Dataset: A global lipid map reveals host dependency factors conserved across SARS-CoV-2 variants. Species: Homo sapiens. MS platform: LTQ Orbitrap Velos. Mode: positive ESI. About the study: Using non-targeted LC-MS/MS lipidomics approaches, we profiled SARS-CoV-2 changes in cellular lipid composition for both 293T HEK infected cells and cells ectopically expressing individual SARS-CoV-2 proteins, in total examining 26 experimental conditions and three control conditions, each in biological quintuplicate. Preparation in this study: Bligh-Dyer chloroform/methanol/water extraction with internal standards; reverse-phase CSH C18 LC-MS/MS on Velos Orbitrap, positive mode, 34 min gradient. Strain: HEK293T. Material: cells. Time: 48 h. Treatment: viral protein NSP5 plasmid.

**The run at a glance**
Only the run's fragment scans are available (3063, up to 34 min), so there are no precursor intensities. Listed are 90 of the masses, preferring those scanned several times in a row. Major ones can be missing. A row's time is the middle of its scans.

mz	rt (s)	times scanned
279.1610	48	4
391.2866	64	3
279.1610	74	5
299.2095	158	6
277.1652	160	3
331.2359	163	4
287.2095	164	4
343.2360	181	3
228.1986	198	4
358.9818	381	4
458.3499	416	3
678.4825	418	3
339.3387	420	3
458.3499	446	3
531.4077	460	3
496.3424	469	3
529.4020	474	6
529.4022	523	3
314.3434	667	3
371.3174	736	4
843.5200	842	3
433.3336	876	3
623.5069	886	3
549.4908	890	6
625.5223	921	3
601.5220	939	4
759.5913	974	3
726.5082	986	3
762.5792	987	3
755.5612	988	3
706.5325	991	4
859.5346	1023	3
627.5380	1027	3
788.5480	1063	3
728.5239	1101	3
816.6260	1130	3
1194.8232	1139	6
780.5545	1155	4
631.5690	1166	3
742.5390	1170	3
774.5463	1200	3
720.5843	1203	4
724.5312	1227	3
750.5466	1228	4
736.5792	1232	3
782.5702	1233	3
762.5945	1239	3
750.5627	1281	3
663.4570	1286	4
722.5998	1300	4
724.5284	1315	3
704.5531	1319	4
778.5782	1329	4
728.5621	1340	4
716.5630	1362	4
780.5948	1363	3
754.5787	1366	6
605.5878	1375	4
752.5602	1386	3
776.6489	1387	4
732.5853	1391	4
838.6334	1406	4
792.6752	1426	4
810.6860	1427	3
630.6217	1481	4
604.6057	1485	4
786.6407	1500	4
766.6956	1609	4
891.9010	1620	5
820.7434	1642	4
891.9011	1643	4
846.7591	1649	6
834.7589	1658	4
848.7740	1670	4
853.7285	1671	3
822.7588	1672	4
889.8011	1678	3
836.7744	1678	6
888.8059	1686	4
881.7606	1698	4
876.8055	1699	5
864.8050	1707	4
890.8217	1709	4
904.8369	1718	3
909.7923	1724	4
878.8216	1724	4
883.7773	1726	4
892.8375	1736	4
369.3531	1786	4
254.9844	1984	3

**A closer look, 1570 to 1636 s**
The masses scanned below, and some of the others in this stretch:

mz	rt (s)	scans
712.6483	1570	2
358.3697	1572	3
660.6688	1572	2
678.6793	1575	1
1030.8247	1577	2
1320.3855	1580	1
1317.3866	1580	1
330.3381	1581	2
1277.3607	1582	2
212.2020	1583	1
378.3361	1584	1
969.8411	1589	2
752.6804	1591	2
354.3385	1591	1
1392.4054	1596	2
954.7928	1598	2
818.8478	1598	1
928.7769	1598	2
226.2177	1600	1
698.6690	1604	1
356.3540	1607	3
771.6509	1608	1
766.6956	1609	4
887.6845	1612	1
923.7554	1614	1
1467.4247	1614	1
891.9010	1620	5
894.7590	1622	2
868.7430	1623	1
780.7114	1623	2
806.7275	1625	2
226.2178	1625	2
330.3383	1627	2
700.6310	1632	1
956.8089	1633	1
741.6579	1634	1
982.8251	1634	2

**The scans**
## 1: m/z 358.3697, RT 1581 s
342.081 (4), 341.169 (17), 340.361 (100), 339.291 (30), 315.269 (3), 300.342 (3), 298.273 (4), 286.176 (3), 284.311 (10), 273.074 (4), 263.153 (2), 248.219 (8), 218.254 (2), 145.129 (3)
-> Ion formula C22H48NO2+; adduct and structure open.

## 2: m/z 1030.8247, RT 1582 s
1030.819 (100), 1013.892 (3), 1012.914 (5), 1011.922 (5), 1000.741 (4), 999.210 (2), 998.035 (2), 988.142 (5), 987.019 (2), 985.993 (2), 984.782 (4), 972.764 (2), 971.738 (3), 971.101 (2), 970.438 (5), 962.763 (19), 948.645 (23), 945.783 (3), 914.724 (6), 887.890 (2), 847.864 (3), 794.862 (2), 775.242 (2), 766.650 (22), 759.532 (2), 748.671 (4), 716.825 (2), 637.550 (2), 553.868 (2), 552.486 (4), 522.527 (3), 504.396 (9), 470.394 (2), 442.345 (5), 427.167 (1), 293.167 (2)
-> Losses from the precursor: C2H6O to 984.782, C5H8 to 962.763.

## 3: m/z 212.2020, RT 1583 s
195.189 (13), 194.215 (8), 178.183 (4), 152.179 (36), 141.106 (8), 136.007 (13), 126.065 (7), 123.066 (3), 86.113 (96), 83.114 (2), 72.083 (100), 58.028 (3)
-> Best ion formula, uncertain: C13H26NO+. Some main peaks are unassigned, so the spectrum may be mixed.

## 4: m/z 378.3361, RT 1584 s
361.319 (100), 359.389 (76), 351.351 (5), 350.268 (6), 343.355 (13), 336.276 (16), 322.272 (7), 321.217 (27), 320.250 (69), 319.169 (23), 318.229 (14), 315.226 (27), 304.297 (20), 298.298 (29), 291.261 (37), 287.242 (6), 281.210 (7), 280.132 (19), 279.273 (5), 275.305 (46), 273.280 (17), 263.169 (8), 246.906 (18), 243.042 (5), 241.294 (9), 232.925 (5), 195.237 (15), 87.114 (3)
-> Best ion formula, uncertain: C22H45NNaO2+. Another ion of the same compound would help confirm this. Some main peaks are unassigned, so the spectrum may be mixed.

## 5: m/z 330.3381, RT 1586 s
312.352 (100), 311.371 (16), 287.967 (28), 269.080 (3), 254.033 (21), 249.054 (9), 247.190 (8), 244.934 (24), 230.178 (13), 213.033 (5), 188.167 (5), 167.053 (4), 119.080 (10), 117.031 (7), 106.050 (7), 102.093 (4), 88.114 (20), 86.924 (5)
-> Best ion formula, uncertain: C20H44NO2+. Some main peaks are unassigned, so the spectrum may be mixed.

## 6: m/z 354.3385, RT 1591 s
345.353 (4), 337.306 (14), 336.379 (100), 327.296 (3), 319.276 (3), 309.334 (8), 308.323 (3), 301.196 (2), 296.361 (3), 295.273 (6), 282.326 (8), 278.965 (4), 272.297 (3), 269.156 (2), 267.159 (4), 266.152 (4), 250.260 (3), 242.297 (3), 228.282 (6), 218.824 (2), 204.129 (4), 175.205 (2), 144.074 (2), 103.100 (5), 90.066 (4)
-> Best ion formula, uncertain: C22H44NO2+. Some main peaks are unassigned, so the spectrum may be mixed.

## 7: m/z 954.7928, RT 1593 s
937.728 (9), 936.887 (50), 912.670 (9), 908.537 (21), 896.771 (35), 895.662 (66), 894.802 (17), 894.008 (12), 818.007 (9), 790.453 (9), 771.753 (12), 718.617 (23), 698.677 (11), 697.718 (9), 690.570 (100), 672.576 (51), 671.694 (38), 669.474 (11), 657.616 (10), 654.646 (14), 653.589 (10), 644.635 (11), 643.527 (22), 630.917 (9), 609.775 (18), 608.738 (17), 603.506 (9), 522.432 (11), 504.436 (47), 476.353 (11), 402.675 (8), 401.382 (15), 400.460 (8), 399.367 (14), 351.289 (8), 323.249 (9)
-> Best ion formula, uncertain: C56H109NO8P+. Another ion of the same compound would help confirm this.

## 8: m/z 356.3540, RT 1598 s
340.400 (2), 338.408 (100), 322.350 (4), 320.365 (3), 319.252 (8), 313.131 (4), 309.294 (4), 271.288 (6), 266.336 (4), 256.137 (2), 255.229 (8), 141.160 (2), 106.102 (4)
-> Ion formula C22H46NO2+; adduct and structure open. Some main peaks are unassigned, so the spectrum may be mixed.

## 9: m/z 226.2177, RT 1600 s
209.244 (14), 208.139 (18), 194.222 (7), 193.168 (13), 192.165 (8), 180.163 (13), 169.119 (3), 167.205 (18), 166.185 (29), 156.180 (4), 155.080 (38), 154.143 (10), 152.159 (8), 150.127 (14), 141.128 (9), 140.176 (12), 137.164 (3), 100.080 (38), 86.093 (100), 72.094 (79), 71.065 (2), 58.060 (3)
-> Ion formula C14H28NO+; adduct and structure open. This scan alone may not settle the call. Some main peaks are unassigned, so the spectrum may be mixed.

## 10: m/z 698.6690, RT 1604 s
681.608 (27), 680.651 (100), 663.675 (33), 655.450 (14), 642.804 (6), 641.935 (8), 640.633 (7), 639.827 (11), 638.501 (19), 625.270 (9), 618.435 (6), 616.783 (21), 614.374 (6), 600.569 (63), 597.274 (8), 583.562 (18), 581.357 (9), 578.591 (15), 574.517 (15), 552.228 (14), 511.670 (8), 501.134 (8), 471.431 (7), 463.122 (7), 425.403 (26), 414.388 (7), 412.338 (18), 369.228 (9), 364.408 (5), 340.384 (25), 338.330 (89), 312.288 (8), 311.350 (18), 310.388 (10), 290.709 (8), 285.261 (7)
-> Ion formula C43H88NO5+; adduct and structure open.

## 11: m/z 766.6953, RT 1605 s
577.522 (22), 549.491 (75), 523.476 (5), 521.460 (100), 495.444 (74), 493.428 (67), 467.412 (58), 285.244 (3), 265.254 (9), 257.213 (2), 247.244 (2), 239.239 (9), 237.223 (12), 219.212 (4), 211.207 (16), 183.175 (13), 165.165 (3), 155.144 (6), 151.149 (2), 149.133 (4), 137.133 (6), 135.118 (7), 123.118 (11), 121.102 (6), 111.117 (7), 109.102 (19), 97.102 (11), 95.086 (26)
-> Level 3: TG 44:1 | C47H88O6 | [M+NH4]+. Only the total of carbons and double bonds is known.
Peak assignments: 577.522 C37H69O4+ | 549.491 C35H65O4+ | 523.476 C33H63O4+ | 521.460 C33H61O4+ | 495.444 C31H59O4+ | 493.428 C31H57O4+ | 467.412 C29H55O4+ | 265.254 C18H33O+ | 239.239 C16H31O+ | 237.223 C16H29O+ | 211.207 C14H27O+ | 183.175 C12H23O+ | 155.144 C10H19O+ | 137.133 C10H17+ | 135.118 C10H15+ | 123.118 C9H15+ | 121.102 C9H13+ | 111.117 C8H15+ | 109.102 C8H13+ | 97.102 C7H13+ | 95.086 C7H11+

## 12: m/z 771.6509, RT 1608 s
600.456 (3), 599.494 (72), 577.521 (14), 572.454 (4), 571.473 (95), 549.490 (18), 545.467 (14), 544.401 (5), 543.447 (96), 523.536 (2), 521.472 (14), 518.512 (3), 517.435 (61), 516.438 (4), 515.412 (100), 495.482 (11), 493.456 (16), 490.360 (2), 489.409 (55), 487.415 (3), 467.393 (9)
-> Appears at about the same time as scan 11, and the two masses fit one molecule, C47H88O6, as [M+NH4]+ there and [M+Na]+ here. The ion is then C47H88NaO6+.

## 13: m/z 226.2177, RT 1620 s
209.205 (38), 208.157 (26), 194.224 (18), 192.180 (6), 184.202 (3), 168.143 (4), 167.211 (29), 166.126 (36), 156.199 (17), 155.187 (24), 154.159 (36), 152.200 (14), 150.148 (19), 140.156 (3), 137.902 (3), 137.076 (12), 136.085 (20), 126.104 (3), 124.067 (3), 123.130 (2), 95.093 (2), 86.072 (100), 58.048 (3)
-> Best ion formula, uncertain: C14H28NO+. This scan alone may not settle the call. Some main peaks are unassigned, so the spectrum may be mixed.

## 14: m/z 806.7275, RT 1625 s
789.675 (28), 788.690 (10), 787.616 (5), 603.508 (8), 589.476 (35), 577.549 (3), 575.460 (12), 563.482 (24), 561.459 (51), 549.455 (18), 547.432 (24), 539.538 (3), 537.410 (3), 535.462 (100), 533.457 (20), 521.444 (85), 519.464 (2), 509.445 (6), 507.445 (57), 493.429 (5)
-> Ion formula C50H96NO6+; adduct and structure open.

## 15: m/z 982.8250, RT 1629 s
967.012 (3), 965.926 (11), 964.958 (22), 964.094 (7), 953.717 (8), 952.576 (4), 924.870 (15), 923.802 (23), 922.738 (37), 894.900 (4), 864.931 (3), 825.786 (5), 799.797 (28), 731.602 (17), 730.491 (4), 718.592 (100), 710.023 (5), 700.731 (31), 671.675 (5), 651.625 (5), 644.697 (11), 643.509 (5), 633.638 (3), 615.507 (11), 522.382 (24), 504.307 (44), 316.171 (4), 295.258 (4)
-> Ion formula C58H113NO8P+; adduct and structure open. Another ion of the same compound would help confirm this.

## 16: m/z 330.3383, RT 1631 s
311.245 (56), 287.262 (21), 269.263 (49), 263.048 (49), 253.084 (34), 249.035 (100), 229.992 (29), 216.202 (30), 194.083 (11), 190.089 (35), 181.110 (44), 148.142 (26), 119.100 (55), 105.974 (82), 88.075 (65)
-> Best ion formula, uncertain: C20H44NO2+. Some main peaks are unassigned, so the spectrum may be mixed.

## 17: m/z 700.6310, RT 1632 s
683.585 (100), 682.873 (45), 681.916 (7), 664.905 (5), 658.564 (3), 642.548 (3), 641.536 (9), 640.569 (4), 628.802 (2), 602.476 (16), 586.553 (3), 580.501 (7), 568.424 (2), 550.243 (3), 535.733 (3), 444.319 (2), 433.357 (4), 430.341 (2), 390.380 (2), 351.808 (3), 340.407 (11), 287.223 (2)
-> Best ion formula, uncertain: C42H86NO4S+. This scan alone may not settle the call.

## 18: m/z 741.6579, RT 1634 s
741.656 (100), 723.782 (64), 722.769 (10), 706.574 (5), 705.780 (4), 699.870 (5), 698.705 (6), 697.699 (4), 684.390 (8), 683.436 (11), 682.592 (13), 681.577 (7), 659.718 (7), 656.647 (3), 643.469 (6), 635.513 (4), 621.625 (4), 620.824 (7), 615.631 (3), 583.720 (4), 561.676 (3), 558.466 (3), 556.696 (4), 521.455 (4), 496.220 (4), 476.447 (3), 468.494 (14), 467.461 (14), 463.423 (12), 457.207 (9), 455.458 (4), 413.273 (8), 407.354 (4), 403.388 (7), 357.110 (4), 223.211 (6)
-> Best ion formula, uncertain: C44H89N2O4S+. Another ion of the same compound would help confirm this.

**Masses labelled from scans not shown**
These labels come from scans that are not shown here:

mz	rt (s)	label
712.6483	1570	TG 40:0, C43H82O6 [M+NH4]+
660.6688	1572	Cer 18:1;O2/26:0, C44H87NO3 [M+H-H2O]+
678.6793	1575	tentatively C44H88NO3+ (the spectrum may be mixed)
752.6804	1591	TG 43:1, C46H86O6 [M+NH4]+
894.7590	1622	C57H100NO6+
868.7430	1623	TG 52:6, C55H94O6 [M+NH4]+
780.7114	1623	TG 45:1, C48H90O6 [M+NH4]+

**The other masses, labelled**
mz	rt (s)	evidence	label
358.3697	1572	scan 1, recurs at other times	probably C22H48NO2+ (perhaps background, or a peak's tail)
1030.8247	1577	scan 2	unknown
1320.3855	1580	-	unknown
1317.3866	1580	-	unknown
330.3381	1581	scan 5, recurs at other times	tentatively C20H44NO2+ (the spectrum may be mixed) (perhaps background, or a peak's tail)
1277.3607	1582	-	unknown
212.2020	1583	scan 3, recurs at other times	tentatively C13H26NO+ (the spectrum may be mixed) (perhaps background, or a peak's tail)
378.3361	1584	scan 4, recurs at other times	tentatively C22H45NNaO2+ (the spectrum may be mixed) (perhaps background, or a peak's tail)
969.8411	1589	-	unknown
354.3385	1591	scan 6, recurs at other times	tentatively C22H44NO2+ (the spectrum may be mixed) (perhaps background, or a peak's tail)
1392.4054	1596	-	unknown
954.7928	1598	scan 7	tentatively C56H109NO8P+
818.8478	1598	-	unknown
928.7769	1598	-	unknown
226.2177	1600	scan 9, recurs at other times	probably C14H28NO+ (the spectrum may be mixed) (perhaps background, or a peak's tail)
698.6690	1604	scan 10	probably C43H88NO5+
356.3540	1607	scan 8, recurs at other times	probably C22H46NO2+ (the spectrum may be mixed) (perhaps background, or a peak's tail)
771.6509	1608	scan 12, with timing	probably [M+Na]+ of the molecule that gives 766.6956 (TG 44:1)
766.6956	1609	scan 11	TG 44:1, C47H88O6 [M+NH4]+
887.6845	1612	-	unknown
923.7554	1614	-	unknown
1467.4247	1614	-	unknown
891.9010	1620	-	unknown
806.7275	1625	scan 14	probably C50H96NO6+
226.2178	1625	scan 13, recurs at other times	tentatively C14H28NO+ (the spectrum may be mixed) (perhaps background, or a peak's tail)
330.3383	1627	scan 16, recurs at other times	tentatively C20H44NO2+ (the spectrum may be mixed) (perhaps background, or a peak's tail)
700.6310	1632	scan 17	tentatively C42H86NO4S+
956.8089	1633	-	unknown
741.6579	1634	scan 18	tentatively C44H89N2O4S+
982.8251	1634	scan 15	probably C58H113NO8P+

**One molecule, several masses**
- At 1609 s, 2 masses probably come from one molecule, TG 44:1 (C47H88O6): 766.6956 [M+NH4]+ and 771.6509 [M+Na]+.